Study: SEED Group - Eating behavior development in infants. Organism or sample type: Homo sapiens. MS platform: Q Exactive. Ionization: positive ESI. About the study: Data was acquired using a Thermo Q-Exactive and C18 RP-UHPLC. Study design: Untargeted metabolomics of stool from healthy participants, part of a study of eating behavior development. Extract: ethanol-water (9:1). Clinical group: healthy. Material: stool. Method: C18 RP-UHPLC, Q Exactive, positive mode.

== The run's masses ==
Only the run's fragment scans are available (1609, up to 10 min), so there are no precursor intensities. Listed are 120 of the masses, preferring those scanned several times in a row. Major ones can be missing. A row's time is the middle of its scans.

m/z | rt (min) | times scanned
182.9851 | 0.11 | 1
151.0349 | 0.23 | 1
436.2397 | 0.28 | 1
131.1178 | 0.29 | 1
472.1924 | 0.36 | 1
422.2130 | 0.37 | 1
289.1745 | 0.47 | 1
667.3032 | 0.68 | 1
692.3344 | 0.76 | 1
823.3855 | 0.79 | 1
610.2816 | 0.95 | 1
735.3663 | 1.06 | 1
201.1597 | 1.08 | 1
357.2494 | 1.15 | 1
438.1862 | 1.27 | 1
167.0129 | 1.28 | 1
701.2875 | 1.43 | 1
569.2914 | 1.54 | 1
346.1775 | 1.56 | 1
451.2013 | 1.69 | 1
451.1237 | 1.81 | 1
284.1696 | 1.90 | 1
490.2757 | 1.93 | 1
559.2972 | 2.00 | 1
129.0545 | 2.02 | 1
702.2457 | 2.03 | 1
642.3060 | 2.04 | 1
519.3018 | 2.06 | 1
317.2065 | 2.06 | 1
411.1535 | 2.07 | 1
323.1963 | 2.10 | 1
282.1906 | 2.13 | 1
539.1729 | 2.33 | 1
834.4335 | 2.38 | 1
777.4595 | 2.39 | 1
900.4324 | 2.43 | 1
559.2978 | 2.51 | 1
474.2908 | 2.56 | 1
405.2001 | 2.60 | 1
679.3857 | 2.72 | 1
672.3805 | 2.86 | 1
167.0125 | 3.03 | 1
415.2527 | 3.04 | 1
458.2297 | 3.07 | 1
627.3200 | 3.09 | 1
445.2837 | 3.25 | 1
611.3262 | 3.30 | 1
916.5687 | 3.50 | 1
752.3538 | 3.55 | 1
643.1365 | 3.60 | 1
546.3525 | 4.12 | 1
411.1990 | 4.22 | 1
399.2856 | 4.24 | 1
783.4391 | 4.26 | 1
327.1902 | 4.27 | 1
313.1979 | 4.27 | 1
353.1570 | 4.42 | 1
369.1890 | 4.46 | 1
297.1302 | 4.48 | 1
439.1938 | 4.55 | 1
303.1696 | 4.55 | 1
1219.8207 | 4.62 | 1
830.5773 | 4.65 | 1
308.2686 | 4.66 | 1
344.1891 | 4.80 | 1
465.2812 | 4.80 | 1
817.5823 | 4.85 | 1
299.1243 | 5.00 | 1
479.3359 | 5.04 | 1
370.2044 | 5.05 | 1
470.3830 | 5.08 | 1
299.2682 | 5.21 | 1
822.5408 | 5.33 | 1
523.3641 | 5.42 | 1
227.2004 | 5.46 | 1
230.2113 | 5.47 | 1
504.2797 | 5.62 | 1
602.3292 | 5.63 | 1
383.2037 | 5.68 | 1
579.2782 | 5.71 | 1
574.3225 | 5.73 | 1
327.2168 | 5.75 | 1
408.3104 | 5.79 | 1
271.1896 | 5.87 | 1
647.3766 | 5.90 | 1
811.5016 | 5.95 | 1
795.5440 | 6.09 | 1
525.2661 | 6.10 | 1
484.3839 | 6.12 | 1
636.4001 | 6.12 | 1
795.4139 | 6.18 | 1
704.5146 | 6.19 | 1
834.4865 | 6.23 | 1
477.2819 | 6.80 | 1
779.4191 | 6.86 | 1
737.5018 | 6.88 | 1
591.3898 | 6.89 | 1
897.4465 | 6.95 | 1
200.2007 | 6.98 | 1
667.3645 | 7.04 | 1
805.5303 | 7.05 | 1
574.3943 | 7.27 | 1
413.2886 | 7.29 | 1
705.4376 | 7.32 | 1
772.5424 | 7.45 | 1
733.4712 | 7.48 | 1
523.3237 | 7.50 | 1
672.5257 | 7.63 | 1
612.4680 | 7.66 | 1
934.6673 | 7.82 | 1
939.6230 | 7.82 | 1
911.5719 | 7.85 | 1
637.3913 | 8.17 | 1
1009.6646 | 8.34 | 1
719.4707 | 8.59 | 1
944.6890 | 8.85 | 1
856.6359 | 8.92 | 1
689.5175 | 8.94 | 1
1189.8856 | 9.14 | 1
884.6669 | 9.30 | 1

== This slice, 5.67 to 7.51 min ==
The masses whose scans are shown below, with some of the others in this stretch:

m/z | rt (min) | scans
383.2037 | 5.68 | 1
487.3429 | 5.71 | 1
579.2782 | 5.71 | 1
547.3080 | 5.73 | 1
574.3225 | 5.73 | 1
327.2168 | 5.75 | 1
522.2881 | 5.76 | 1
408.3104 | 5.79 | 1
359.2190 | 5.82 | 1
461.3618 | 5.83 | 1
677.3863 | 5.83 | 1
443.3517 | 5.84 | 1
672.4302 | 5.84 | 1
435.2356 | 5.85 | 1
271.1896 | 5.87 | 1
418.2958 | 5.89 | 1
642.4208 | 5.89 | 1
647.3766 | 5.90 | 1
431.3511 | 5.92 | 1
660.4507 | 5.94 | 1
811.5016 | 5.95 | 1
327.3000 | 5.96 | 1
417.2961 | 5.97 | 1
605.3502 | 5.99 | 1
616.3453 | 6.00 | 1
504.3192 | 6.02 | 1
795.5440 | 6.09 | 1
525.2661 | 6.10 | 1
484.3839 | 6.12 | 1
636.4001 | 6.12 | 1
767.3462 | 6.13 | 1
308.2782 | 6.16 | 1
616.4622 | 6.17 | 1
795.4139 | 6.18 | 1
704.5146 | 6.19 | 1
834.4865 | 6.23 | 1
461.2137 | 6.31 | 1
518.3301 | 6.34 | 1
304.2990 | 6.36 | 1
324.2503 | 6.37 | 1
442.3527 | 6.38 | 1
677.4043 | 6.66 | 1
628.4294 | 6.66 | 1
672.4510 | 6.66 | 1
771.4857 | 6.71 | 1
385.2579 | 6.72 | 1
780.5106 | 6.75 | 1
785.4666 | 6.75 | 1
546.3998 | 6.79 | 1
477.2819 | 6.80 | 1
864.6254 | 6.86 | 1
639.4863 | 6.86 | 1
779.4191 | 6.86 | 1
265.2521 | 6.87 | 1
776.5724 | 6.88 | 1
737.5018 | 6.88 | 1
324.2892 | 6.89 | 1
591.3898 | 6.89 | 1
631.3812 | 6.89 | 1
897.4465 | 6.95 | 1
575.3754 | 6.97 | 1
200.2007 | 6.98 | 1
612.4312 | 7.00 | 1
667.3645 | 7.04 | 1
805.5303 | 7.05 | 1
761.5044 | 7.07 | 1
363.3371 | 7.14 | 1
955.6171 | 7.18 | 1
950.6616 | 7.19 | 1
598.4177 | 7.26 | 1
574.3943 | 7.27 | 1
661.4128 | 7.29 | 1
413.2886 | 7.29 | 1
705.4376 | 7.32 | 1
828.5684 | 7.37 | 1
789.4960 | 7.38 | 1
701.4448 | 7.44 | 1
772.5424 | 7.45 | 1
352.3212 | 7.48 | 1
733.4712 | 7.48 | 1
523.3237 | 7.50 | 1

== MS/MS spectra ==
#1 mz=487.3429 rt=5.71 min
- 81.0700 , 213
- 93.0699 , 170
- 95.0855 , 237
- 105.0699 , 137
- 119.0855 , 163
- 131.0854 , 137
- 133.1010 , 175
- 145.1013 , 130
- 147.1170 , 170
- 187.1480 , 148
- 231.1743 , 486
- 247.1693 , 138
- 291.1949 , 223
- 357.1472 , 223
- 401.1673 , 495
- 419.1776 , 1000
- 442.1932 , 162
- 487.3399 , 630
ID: Ion formula probably C30H47O5+.
Peaks:
81.0700 = C6H9+
93.0699 = C7H9+
95.0855 = C7H11+
105.0699 = C8H9+
119.0855 = C9H11+
131.0854 = C10H11+
145.1013 = C11H13+
147.1170 = C11H15+
187.1480 = C14H19+
231.1743 = C16H23O+
247.1693 = C16H23O2+
291.1949 = C18H27O3+ (C12H20O2 lost)
487.3399 = C30H47O5+ precursor

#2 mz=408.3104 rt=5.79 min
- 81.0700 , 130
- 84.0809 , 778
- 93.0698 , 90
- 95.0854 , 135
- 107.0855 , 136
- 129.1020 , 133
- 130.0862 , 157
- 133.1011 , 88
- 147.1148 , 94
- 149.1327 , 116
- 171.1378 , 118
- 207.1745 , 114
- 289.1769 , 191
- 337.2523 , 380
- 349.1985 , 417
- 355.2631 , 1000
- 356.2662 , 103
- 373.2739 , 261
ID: Ion formula C24H42NO4+; adduct and structure open. Class: Steroids and steroid derivatives.
Peaks:
81.0700 = C6H9+
93.0698 = C7H9+
95.0854 = C7H11+
107.0855 = C8H11+
149.1327 = C11H17+
171.1378 = C10H19O2+
207.1745 = C14H23O+
337.2523 = C24H33O+
355.2631 = C24H35O2+ (2 H2O + NH3 lost)
373.2739 = C24H37O3+ (H2O + NH3 lost)

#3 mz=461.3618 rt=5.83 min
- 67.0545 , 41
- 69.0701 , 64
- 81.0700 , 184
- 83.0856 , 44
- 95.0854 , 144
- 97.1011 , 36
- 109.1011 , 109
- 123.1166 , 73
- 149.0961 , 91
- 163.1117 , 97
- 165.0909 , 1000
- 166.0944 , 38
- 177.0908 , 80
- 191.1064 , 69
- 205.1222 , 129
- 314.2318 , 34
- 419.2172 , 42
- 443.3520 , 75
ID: Ion formula C29H49O4+; adduct and structure open. Class: Prenol lipids.
Peaks:
67.0545 = C5H7+
69.0701 = C5H9+
81.0700 = C6H9+
83.0856 = C6H11+
95.0854 = C7H11+
109.1011 = C8H13+
123.1166 = C9H15+
149.0961 = C10H13O+
163.1117 = C11H15O+
165.0909 = C10H13O2+
177.0908 = C11H13O2+
191.1064 = C12H15O2+
205.1222 = C13H17O2+
443.3520 = C29H47O3+ (H2O lost)

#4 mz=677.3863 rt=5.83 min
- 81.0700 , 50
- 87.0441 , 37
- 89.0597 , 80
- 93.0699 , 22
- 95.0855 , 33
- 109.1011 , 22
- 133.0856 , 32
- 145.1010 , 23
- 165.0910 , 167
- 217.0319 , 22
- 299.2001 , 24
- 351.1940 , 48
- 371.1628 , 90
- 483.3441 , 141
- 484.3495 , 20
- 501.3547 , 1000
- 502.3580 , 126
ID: Likely formula C35H58O11 ([M+Na]+, ion C35H58NaO11+). Another ion of the same compound would help confirm this.
Peaks:
81.0700 = C6H9+
89.0597 = C4H9O2+
165.0910 = C10H13O2+
483.3441 = C29H48NaO4+ (C6H10O7 lost)
501.3547 = C29H50NaO5+ (C6H8O6 lost)

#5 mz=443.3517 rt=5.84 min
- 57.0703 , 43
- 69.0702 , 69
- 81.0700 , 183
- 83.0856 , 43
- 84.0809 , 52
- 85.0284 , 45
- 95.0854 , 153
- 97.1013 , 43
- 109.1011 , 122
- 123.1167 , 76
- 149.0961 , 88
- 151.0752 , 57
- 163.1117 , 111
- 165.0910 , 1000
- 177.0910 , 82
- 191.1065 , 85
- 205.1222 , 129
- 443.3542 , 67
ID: Ion formula C29H47O3+; adduct and structure open. Class: Prenol lipids.
Peaks:
57.0703 = C4H9+
69.0702 = C5H9+
81.0700 = C6H9+
83.0856 = C6H11+
85.0284 = C4H5O2+
95.0854 = C7H11+
97.1013 = C7H13+
109.1011 = C8H13+
123.1167 = C9H15+
149.0961 = C10H13O+
151.0752 = C9H11O2+
163.1117 = C11H15O+
165.0910 = C10H13O2+
177.0910 = C11H13O2+
191.1065 = C12H15O2+
205.1222 = C13H17O2+
443.3542 = C29H47O3+ precursor

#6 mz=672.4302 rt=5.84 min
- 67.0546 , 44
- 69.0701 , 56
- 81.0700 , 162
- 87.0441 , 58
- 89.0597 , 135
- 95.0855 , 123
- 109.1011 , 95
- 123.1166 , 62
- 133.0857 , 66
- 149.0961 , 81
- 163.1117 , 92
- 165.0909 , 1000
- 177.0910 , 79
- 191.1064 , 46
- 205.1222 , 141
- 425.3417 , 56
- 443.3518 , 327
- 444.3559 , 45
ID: Appears at about the same time as scan 4, and together they fit one molecule, C35H58O11, as [M+Na]+ there and [M+NH4]+ here. So this ion is probably C35H62NO11+.
Peaks:
67.0546 = C5H7+
69.0701 = C5H9+
81.0700 = C6H9+
87.0441 = C4H7O2+
89.0597 = C4H9O2+
95.0855 = C7H11+
109.1011 = C8H13+
123.1166 = C9H15+
149.0961 = C10H13O+
163.1117 = C11H15O+
165.0909 = C10H13O2+
177.0910 = C11H13O2+
191.1064 = C12H15O2+
205.1222 = C13H17O2+
443.3518 = C29H47O3+

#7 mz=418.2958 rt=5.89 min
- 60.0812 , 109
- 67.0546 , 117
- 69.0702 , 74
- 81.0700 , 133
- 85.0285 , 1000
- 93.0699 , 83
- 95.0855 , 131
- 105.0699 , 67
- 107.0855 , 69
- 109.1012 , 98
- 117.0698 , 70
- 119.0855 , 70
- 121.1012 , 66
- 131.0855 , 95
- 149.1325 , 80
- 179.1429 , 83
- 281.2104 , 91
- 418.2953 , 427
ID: Fragments are those of a acylcarnitine. Mass fits CAR 18:5, C25H39NO4, as [M+H]+.
Peaks:
60.0812 = C3H10N+
67.0546 = C5H7+
69.0702 = C5H9+
81.0700 = C6H9+
85.0285 = C4H5O2+
93.0699 = C7H9+
95.0855 = C7H11+
105.0699 = C8H9+
107.0855 = C8H11+
109.1012 = C8H13+
117.0698 = C9H9+
119.0855 = C9H11+
121.1012 = C9H13+
131.0855 = C10H11+
149.1325 = C11H17+
179.1429 = C12H19O+
281.2104 = C17H29O3+ (C8H11NO lost)
418.2953 = C25H40NO4+ precursor

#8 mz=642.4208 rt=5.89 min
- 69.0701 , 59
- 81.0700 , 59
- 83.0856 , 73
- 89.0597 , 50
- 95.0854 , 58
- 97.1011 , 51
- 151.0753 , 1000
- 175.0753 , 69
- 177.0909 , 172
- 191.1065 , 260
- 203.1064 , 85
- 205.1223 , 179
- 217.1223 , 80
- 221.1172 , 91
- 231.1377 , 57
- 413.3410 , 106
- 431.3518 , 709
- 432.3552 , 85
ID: Likely formula C34H56O10 ([M+NH4]+, ion C34H60NO10+).
Peaks:
69.0701 = C5H9+
81.0700 = C6H9+
83.0856 = C6H11+
95.0854 = C7H11+
97.1011 = C7H13+
151.0753 = C9H11O2+
175.0753 = C11H11O2+
177.0909 = C11H13O2+
191.1065 = C12H15O2+
203.1064 = C13H15O2+
205.1223 = C13H17O2+
217.1223 = C14H17O2+
221.1172 = C13H17O3+
231.1377 = C15H19O2+
413.3410 = C28H45O2+
431.3518 = C28H47O3+

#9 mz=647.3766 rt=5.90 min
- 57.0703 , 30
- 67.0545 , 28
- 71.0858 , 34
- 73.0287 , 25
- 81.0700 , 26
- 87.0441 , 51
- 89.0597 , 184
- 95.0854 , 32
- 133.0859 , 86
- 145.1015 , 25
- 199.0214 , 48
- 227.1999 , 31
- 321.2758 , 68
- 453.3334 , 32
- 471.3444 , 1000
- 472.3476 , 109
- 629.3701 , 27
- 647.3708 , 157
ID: Elutes with scan 8, and the two masses fit one molecule, C34H56O10, as [M+NH4]+ there and [M+Na]+ here. So this ion is probably C34H56NaO10+.
Peaks:
87.0441 = C4H7O2+
199.0214 = C6H8NaO6+
321.2758 = C19H38NaO2+
471.3444 = C28H48NaO4+ (C6H8O6 lost)
647.3708 = C34H56NaO10+ precursor

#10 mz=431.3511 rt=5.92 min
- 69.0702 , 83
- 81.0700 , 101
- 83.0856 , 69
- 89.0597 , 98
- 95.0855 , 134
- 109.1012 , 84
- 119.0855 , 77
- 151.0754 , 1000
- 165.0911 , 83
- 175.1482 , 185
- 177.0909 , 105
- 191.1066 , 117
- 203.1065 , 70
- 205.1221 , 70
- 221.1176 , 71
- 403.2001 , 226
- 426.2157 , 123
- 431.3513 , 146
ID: Ion formula probably C28H47O3+.
Peaks:
69.0702 = C5H9+
81.0700 = C6H9+
83.0856 = C6H11+
95.0855 = C7H11+
109.1012 = C8H13+
119.0855 = C9H11+
151.0754 = C9H11O2+
165.0911 = C10H13O2+
175.1482 = C13H19+
177.0909 = C11H13O2+
191.1066 = C12H15O2+
203.1065 = C13H15O2+
205.1221 = C13H17O2+
221.1176 = C13H17O3+
431.3513 = C28H47O3+ precursor

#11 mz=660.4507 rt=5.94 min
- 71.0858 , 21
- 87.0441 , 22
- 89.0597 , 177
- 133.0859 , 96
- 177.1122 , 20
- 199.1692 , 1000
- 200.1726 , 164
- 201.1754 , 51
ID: Likely formula C31H62O13 ([M+NH4]+, ion C31H66NO13+).
Peaks:
89.0597 = C4H9O2+
199.1692 = C12H23O2+

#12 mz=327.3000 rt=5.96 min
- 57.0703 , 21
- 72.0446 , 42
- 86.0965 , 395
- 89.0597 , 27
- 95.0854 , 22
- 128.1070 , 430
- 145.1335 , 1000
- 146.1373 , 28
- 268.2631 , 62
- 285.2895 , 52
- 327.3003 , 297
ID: Likely formula C19H38N2O2 ([M+H]+, ion C19H39N2O2+). Class: Carboximidic acids and derivatives.
Peaks:
72.0446 = C3H6NO+
86.0965 = C5H12N+
128.1070 = C7H14NO+ (C12H25NO lost)
145.1335 = C7H17N2O+ (C12H22O lost)
268.2631 = C17H34NO+ (C2H5NO lost)
285.2895 = C17H37N2O+ (C2H2O lost)
327.3003 = C19H39N2O2+ precursor
Ranked candidates for C19H38N2O2 [M+H]+:
CCCCCCCCCCCC(=O)NCCCCCNC(C)=O (in silico) (21%)
not listed (79%)

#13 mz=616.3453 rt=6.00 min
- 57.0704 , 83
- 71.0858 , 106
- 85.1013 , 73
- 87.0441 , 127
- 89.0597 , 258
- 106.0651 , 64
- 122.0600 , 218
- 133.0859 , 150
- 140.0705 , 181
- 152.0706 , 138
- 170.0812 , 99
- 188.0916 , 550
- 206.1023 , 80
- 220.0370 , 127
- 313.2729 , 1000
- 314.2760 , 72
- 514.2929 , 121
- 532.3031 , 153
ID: Likely formula C27H54NO12P ([M+H]+, ion C27H55NO12P+).
Peaks:
57.0704 = C4H9+
71.0858 = C5H11+
85.1013 = C6H13+
87.0441 = C4H7O2+
89.0597 = C4H9O2+
106.0651 = C7H8N+
122.0600 = C7H8NO+
140.0705 = C7H10NO2+
152.0706 = C8H10NO2+
170.0812 = C8H12NO3+
188.0916 = C8H14NO4+
206.1023 = C8H16NO5+
220.0370 = C7H11NO5P+
313.2729 = C19H37O3+
514.2929 = C26H45NO7P+
532.3031 = C26H47NO8P+
Ranked candidates for C27H54NO12P [M+H]+:
CCCCCCCCCCCCCCCC(=O)OCC(O)COP(=O)(O)OCCNCC1(O)OCC(O)C(O)C1O (24%)
CCCCCCCCCCCCCCCC(=O)OC(CO)COP(=O)(O)OCCNCC1(O)OCC(O)C(O)C1O (9%)
not listed (67%)

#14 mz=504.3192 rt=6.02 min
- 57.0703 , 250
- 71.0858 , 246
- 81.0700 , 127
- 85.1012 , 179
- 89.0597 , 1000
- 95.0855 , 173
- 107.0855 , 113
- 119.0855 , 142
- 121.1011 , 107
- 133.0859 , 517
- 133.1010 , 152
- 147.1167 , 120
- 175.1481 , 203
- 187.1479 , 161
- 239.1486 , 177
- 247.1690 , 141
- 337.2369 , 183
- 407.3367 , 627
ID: Likely formula C22H46O9S ([M+NH4]+, ion C22H50NO9S+). This scan alone may not settle the call.
Peaks:
57.0703 = C4H9+
71.0858 = C5H11+
81.0700 = C6H9+
85.1012 = C6H13+
89.0597 = C4H9O2+
95.0855 = C7H11+
107.0855 = C8H11+
119.0855 = C9H11+
121.1011 = C9H13+
147.1167 = C11H15+
175.1481 = C13H19+
187.1479 = C14H19+
239.1486 = C10H23O6+
247.1690 = C16H23O2+
337.2369 = C20H33O4+
407.3367 = C22H47O6+ (H3NO3S lost)

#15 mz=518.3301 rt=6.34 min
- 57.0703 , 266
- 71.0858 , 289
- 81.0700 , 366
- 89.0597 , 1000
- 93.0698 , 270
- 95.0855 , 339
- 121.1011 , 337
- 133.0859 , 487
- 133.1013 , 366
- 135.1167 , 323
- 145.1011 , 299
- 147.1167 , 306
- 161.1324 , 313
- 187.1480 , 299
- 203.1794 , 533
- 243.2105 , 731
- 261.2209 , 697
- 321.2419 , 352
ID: Likely formula C26H44O9 ([M+NH4]+, ion C26H48NO9+).
Peaks:
57.0703 = C4H9+
71.0858 = C5H11+
81.0700 = C6H9+
89.0597 = C4H9O2+
93.0698 = C7H9+
95.0855 = C7H11+
121.1011 = C9H13+
135.1167 = C10H15+
145.1011 = C11H13+
147.1167 = C11H15+
161.1324 = C12H17+
187.1480 = C14H19+
203.1794 = C15H23+
243.2105 = C18H27+
261.2209 = C18H29O+
321.2419 = C20H33O3+ (C6H15NO6 lost)

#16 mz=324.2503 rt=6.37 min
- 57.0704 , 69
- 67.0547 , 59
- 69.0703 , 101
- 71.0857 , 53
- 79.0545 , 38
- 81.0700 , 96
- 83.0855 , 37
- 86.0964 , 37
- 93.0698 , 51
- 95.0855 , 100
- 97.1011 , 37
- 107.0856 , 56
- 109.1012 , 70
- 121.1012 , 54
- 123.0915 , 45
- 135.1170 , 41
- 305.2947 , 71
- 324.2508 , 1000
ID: Ion formula probably C17H35NNaO3+. Another ion of the same compound would help confirm this.
Peaks:
57.0704 = C4H9+
67.0547 = C5H7+
69.0703 = C5H9+
71.0857 = C5H11+
79.0545 = C6H7+
81.0700 = C6H9+
83.0855 = C6H11+
86.0964 = C5H12N+
93.0698 = C7H9+
95.0855 = C7H11+
97.1011 = C7H13+
107.0856 = C8H11+
109.1012 = C8H13+
121.1012 = C9H13+
135.1170 = C10H15+
324.2508 = C17H35NNaO3+ precursor

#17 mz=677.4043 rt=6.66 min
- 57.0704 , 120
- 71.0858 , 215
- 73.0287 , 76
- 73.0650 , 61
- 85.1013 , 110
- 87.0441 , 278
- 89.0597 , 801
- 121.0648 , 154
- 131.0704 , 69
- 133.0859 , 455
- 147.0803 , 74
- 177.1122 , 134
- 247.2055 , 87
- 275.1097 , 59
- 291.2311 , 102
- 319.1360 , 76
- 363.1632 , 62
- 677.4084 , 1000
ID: Tentatively CCCCCCCCCCCC(=O)OCCOCCOCCOCCOCCOCCOCCOCCOCCOCC(=O)O or a related isomer (C32H62O13, [M+Na]+).
Peaks:
57.0704 = C4H9+
71.0858 = C5H11+
73.0287 = C3H5O2+
73.0650 = C4H9O+
85.1013 = C6H13+
87.0441 = C4H7O2+
89.0597 = C4H9O2+
121.0648 = C8H9O+
131.0704 = C6H11O3+
147.0803 = C10H11O+
177.1122 = C8H17O4+
247.2055 = C17H27O+
275.1097 = C10H20NaO7+
291.2311 = C19H31O2+
319.1360 = C12H24NaO8+
363.1632 = C14H28NaO9+
677.4084 = C32H62NaO13+ precursor

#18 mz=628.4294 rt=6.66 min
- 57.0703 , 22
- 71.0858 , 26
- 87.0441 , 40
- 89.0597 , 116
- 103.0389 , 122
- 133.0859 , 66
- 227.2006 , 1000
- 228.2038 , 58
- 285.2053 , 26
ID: Likely formula C30H58O12 ([M+NH4]+, ion C30H62NO12+). Class: Carboxylic acids and derivatives.
Peaks:
89.0597 = C4H9O2+
103.0389 = C4H7O3+
227.2006 = C14H27O2+
Ranked candidates for C30H58O12 [M+NH4]+:
CCCCCCCCCCCC(=O)OCCOCCOCCOCCOCCOCCOCCOCCOCC(=O)O (45%)
CCCCCCCCCCCC(=O)OCCOC(=O)COCCOCCOCCOCCOCCOCCOCCO (in silico) (6%)
not listed (49%)

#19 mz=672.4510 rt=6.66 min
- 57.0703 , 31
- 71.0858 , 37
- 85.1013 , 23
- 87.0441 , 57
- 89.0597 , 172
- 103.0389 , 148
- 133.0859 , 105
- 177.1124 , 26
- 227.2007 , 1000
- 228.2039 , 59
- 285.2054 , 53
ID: Appears at about the same time as scan 17, and the two masses fit one molecule, C32H62O13, as [M+Na]+ there and [M+NH4]+ here. Likely CCCCCCCCCCCC(=O)OCCOCCOCCOCCOCCOCCOCCOCCOCCOCC(=O)O or a close isomer (C32H62O13, [M+NH4]+). Class: Carboxylic acids and derivatives.
Peaks:
87.0441 = C4H7O2+
89.0597 = C4H9O2+
103.0389 = C4H7O3+
227.2007 = C14H27O2+
285.2054 = C16H29O4+

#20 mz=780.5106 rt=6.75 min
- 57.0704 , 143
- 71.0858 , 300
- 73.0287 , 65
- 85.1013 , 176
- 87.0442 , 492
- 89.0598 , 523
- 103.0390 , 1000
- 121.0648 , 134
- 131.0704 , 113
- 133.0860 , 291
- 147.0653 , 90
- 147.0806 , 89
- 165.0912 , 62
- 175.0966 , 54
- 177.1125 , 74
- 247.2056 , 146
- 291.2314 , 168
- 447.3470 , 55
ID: Tentatively CCCCCCCCCc1ccc(OCCOCCOCCOCCOCCOCCOCCOCCOCCOCCOCCOCC(=O)O)cc1 or a related isomer (C39H70O14, [M+NH4]+).
Peaks:
57.0704 = C4H9+
71.0858 = C5H11+
73.0287 = C3H5O2+
85.1013 = C6H13+
87.0442 = C4H7O2+
89.0598 = C4H9O2+
103.0390 = C4H7O3+
121.0648 = C8H9O+
131.0704 = C6H11O3+
147.0653 = C6H11O4+
147.0806 = C10H11O+
165.0912 = C10H13O2+
175.0966 = C8H15O4+
177.1125 = C8H17O4+
247.2056 = C17H27O+
291.2314 = C19H31O2+
Ranked candidates for C39H70O14 [M+NH4]+:
CCCCCCCCCc1ccc(OCCOCCOCCOCCOCCOCCOCCOCCOCCOCCOCCOCC(=O)O)cc1 (43%)
CCC(C)CCC(CC)c1ccc(OCCOCCOCCOCCOCCOCCOCCOCCOCCOCCOCCOCC(=O)O)cc1 (6%)
not listed (51%)

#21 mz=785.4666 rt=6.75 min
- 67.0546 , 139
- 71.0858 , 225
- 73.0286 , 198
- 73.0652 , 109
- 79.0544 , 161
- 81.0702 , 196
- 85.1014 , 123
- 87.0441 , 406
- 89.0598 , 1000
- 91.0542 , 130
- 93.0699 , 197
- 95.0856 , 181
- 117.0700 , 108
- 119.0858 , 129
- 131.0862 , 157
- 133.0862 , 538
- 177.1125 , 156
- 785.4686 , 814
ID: Elutes with scan 20, and together they fit one molecule, C39H70O14, as [M+NH4]+ there and [M+Na]+ here. Tentatively CCCCCCCCCc1ccc(OCCOCCOCCOCCOCCOCCOCCOCCOCCOCCOCCOCC(=O)O)cc1 or a related isomer (C39H70O14, [M+Na]+). Another ion of the same compound would help confirm this.
Peaks:
67.0546 = C5H7+
71.0858 = C5H11+
73.0286 = C3H5O2+
73.0652 = C4H9O+
79.0544 = C6H7+
81.0702 = C6H9+
85.1014 = C6H13+
87.0441 = C4H7O2+
89.0598 = C4H9O2+
91.0542 = C7H7+
93.0699 = C7H9+
95.0856 = C7H11+
117.0700 = C9H9+
119.0858 = C9H11+
131.0862 = C10H11+
177.1125 = C8H17O4+
785.4686 = C39H70NaO14+ precursor

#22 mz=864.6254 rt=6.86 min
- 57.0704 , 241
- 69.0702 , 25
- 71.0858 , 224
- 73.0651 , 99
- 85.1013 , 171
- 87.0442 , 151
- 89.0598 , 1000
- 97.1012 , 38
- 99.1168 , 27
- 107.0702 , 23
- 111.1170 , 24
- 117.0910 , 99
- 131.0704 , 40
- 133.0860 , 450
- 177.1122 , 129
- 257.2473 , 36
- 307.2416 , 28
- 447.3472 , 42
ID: Likely formula C42H86O16 ([M+NH4]+, ion C42H90NO16+). Class: Organooxygen compounds.
Peaks:
57.0704 = C4H9+
71.0858 = C5H11+
73.0651 = C4H9O+
85.1013 = C6H13+
87.0442 = C4H7O2+
89.0598 = C4H9O2+
117.0910 = C6H13O2+
177.1122 = C8H17O4+
447.3472 = C28H47O4+

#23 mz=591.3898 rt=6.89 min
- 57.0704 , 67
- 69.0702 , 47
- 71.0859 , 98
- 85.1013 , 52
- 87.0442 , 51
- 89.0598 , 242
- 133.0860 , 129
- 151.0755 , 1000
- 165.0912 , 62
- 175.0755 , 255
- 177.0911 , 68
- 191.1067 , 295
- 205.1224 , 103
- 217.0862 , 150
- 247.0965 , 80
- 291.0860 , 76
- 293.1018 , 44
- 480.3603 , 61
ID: Ion formula C34H55O8+; adduct and structure open. Class: Prenol lipids.
Peaks:
57.0704 = C4H9+
69.0702 = C5H9+
71.0859 = C5H11+
85.1013 = C6H13+
87.0442 = C4H7O2+
151.0755 = C9H11O2+
165.0912 = C10H13O2+
175.0755 = C11H11O2+
177.0911 = C11H13O2+
191.1067 = C12H15O2+
205.1224 = C13H17O2+
217.0862 = C13H13O3+
247.0965 = C14H15O4+
291.0860 = C15H15O6+
293.1018 = C15H17O6+

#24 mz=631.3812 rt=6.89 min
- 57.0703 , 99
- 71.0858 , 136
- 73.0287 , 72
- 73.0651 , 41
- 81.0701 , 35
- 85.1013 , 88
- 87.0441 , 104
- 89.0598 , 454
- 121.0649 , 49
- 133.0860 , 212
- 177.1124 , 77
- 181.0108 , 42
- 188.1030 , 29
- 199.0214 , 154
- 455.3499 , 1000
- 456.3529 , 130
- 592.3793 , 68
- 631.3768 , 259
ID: Likely formula C34H56O9 ([M+Na]+, ion C34H56NaO9+).
Peaks:
57.0703 = C4H9+
71.0858 = C5H11+
73.0287 = C3H5O2+
73.0651 = C4H9O+
85.1013 = C6H13+
87.0441 = C4H7O2+
121.0649 = C8H9O+
181.0108 = C6H6NaO5+
199.0214 = C6H8NaO6+
455.3499 = C28H48NaO3+ (C6H8O6 lost)
631.3768 = C34H56NaO9+ precursor

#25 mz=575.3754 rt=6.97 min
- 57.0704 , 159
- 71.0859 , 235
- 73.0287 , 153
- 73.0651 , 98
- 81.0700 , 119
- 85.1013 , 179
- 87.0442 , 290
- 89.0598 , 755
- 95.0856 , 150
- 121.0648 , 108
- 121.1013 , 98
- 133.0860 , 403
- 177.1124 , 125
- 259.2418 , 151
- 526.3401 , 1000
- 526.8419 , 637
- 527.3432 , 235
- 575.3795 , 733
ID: Likely formula C28H56O10 ([M+Na]+, ion C28H56NaO10+). Another ion of the same compound would help confirm this.
Peaks:
57.0704 = C4H9+
71.0859 = C5H11+
73.0287 = C3H5O2+
73.0651 = C4H9O+
81.0700 = C6H9+
85.1013 = C6H13+
87.0442 = C4H7O2+
89.0598 = C4H9O2+
95.0856 = C7H11+
121.0648 = C8H9O+
121.1013 = C9H13+
177.1124 = C8H17O4+
259.2418 = C19H31+
575.3795 = C28H56NaO10+ precursor

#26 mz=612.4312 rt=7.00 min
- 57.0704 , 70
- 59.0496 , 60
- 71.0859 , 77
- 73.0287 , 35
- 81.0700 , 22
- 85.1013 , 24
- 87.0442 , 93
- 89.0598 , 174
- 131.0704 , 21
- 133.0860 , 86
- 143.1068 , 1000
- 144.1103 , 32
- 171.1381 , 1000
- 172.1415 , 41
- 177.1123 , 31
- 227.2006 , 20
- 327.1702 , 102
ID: Likely formula C30H58O11 ([M+NH4]+, ion C30H62NO11+). Class: Fatty Acyls.
Peaks:
57.0704 = C4H9+
59.0496 = C3H7O+
71.0859 = C5H11+
87.0442 = C4H7O2+
89.0598 = C4H9O2+
143.1068 = C8H15O2+
171.1381 = C10H19O2+
Ranked candidates for C30H58O11 [M+NH4]+:
CCCCCC(=O)OCCOCCOCCOCCOCCOCCOCCOCCOC(=O)C(CC)CCCC (23%)
CCCCCCCC(=O)OCCOCCOCCOCCOCCOCCOCCOCCOC(=O)CCCCC (20%)
not listed (57%)

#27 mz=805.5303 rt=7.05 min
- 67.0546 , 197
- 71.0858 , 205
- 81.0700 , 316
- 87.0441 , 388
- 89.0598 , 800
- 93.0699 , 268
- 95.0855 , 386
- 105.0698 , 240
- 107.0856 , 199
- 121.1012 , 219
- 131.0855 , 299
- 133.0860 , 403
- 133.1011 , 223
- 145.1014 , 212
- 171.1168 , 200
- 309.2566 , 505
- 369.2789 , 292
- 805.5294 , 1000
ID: Best formula C42H76O14 as [M+H]+; not identified further.
Peaks:
67.0546 = C5H7+
71.0858 = C5H11+
81.0700 = C6H9+
87.0441 = C4H7O2+
89.0598 = C4H9O2+
93.0699 = C7H9+
95.0855 = C7H11+
105.0698 = C8H9+
107.0856 = C8H11+
121.1012 = C9H13+
131.0855 = C10H11+
145.1014 = C11H13+
171.1168 = C13H15+
309.2566 = C23H33+
369.2789 = C25H37O2+
805.5294 = C42H77O14+ precursor

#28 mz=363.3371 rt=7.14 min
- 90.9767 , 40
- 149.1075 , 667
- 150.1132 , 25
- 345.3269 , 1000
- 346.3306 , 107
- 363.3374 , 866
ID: Likely formula C23H42N2O ([M+H]+, ion C23H43N2O+).
Peaks:
149.1075 = C9H13N2+
345.3269 = C23H41N2+ (H2O lost)
363.3374 = C23H43N2O+ precursor

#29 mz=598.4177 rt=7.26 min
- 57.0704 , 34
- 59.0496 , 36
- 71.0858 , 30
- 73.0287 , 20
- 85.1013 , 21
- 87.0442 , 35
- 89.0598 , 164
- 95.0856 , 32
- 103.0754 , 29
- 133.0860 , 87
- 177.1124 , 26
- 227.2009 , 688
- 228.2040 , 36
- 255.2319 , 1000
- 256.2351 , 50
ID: Ion formula probably C29H60NO11+. This scan alone may not settle the call.
Peaks:
89.0598 = C4H9O2+
227.2009 = C14H27O2+
255.2319 = C16H31O2+
Ranked candidates for C29H56O11 [M+NH4]+:
CCCCCCCCCCCC(=O)OCCOCCOCCOCCOCCOCCOCCOCCC(=O)O (21%)
CCCCCCCCCCCC(=O)OCCOCCOCCOCCOCCOCCOCCOCC(=O)OC (15%)
not listed (64%)

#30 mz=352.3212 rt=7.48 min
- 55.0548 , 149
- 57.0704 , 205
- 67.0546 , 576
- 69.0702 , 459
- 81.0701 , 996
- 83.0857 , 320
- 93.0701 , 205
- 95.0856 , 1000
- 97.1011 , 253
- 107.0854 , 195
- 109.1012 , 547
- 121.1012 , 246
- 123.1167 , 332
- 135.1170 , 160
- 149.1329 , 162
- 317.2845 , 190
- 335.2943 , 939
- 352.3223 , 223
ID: A weak lead: FA 22:3, C22H38O2, [M+NH4]+.
Peaks:
55.0548 = C4H7+
57.0704 = C4H9+
67.0546 = C5H7+
69.0702 = C5H9+
81.0701 = C6H9+
83.0857 = C6H11+
93.0701 = C7H9+
95.0856 = C7H11+
97.1011 = C7H13+
107.0854 = C8H11+
109.1012 = C8H13+
121.1012 = C9H13+
123.1167 = C9H15+
135.1170 = C10H15+
149.1329 = C11H17+
317.2845 = C22H37O+ (H2O + NH3 lost)
335.2943 = C22H39O2+ (NH3 lost)
352.3223 = C22H42NO2+ precursor

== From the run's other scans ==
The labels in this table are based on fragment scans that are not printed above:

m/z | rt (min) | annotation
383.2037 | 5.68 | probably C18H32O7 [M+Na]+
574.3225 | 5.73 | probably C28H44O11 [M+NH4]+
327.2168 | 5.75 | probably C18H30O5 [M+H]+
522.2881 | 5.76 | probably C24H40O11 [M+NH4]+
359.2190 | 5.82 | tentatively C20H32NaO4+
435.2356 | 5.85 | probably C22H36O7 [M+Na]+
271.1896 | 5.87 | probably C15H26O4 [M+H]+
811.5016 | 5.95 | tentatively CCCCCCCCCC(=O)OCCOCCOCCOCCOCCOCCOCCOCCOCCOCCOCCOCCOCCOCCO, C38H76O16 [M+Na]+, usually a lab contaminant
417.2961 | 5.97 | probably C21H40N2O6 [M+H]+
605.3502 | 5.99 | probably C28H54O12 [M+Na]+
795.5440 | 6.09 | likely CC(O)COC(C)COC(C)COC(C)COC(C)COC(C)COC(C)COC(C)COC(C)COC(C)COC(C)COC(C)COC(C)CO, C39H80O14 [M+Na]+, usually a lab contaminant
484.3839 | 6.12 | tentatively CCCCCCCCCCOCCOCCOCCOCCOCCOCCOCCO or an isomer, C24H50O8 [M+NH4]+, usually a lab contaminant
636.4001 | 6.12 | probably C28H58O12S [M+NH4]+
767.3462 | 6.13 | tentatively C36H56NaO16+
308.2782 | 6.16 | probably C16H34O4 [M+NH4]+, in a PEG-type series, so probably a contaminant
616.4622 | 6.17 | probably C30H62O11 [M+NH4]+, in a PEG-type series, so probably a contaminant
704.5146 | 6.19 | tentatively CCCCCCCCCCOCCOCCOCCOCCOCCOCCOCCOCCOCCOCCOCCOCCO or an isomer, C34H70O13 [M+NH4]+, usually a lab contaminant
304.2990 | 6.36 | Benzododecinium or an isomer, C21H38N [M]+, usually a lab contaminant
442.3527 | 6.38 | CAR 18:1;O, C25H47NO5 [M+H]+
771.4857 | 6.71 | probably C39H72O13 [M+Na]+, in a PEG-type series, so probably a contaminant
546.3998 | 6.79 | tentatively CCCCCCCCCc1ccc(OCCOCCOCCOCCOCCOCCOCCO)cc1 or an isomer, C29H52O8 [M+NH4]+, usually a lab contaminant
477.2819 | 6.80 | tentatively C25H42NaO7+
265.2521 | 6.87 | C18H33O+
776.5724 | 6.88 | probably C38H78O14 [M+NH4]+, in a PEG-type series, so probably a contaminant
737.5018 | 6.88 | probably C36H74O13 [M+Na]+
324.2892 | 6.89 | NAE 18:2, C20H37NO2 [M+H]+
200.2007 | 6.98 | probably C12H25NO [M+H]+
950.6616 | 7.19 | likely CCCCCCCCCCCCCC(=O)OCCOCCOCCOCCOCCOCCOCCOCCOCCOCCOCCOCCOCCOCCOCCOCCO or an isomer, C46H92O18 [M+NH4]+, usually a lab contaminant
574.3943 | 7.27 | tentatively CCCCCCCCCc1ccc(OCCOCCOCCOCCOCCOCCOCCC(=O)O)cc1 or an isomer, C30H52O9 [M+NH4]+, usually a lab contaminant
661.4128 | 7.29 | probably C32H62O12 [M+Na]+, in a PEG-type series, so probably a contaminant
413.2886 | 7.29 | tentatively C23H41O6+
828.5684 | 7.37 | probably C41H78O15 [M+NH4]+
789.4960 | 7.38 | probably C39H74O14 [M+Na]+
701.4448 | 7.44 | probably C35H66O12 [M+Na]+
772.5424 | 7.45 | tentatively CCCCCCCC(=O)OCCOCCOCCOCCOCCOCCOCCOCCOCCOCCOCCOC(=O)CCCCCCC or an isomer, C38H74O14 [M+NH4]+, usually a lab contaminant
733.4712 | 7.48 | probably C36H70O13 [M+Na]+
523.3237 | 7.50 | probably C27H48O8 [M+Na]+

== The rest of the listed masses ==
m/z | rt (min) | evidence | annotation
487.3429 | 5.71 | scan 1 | tentatively C30H47O5+
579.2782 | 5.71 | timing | probably [M+Na]+ of the molecule that gives 574.3225 (C28H44O11)
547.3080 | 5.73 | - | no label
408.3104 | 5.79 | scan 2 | C24H42NO4+
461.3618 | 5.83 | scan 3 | C29H49O4+
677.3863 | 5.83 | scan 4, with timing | probably [M+Na]+ of the molecule that gives 672.4302 (C35H58O11)
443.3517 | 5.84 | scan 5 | C29H47O3+
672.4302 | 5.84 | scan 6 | probably C35H58O11 [M+NH4]+
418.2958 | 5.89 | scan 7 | CAR 18:5, C25H39NO4 [M+H]+
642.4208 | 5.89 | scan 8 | probably C34H56O10 [M+NH4]+
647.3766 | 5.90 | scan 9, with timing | probably [M+Na]+ of the molecule that gives 642.4208 (C34H56O10)
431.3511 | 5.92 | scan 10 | tentatively C28H47O3+
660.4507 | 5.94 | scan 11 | probably C31H62O13 [M+NH4]+
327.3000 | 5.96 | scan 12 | probably C19H38N2O2 [M+H]+
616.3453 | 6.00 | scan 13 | probably C27H54NO12P [M+H]+
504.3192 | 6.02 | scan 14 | probably C22H46O9S [M+NH4]+
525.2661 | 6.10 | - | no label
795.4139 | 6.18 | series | likely an ethoxylated polymer, in a series with steps of C2H4O
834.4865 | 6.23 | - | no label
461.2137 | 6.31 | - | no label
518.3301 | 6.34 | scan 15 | probably C26H44O9 [M+NH4]+
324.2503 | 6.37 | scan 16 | tentatively C17H35NNaO3+
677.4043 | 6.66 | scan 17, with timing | probably [M+Na]+ of the molecule that gives 672.4510 (C32H62O13), usually a lab contaminant
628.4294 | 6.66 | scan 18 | probably C30H58O12 [M+NH4]+
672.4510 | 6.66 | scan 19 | likely CCCCCCCCCCCC(=O)OCCOCCOCCOCCOCCOCCOCCOCCOCCOCC(=O)O or an isomer, C32H62O13 [M+NH4]+, usually a lab contaminant
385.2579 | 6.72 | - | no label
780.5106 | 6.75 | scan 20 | tentatively CCCCCCCCCc1ccc(OCCOCCOCCOCCOCCOCCOCCOCCOCCOCCOCCOCC(=O)O)cc1 or an isomer, C39H70O14 [M+NH4]+, usually a lab contaminant
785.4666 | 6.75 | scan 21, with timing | probably [M+Na]+ of the molecule that gives 780.5106 (C39H70O14), usually a lab contaminant
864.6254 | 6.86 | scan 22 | probably C42H86O16 [M+NH4]+, in a PEG-type series, so probably a contaminant
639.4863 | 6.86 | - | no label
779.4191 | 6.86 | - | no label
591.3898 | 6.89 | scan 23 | C34H55O8+
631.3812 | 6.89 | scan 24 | probably C34H56O9 [M+Na]+
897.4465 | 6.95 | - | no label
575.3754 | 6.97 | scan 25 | probably C28H56O10 [M+Na]+
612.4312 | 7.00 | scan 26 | probably C30H58O11 [M+NH4]+
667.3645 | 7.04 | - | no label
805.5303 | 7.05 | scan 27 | probably C42H76O14 [M+H]+
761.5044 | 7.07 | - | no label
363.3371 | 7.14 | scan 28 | probably C23H42N2O [M+H]+
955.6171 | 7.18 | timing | probably [M+Na]+ of the molecule that gives 950.6616 (C46H92O18), usually a lab contaminant
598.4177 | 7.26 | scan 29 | tentatively C29H60NO11+
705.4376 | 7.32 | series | likely an ethoxylated polymer, in a series with steps of C2H4O
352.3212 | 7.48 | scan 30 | tentatively FA 22:3, C22H38O2 [M+NH4]+

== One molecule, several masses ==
- At 5.73 min, 2 masses probably come from one molecule, C28H44O11: 574.3225 [M+NH4]+ and 579.2782 [M+Na]+.
- At 5.84 min, 2 masses probably come from one molecule, C35H58O11: 672.4302 [M+NH4]+ and 677.3863 [M+Na]+.
- At 5.89 min, 2 masses probably come from one molecule, C34H56O10: 642.4208 [M+NH4]+ and 647.3766 [M+Na]+.
- At 6.66 min, 2 masses probably come from one molecule, likely CCCCCCCCCCCC(=O)OCCOCCOCCOCCOCCOCCOCCOCCOCCOCC(=O)O or an isomer (C32H62O13), usually a lab contaminant: 672.4510 [M+NH4]+ and 677.4043 [M+Na]+.
- At 6.75 min, 2 masses probably come from one molecule, tentatively CCCCCCCCCc1ccc(OCCOCCOCCOCCOCCOCCOCCOCCOCCOCCOCCOCC(=O)O)cc1 or an isomer (C39H70O14), usually a lab contaminant: 780.5106 [M+NH4]+ and 785.4666 [M+Na]+.
- At 7.19 min, 2 masses probably come from one molecule, likely CCCCCCCCCCCCCC(=O)OCCOCCOCCOCCOCCOCCOCCOCCOCCOCCOCCOCCOCCOCCOCCOCCO or an isomer (C46H92O18), usually a lab contaminant: 950.6616 [M+NH4]+ and 955.6171 [M+Na]+.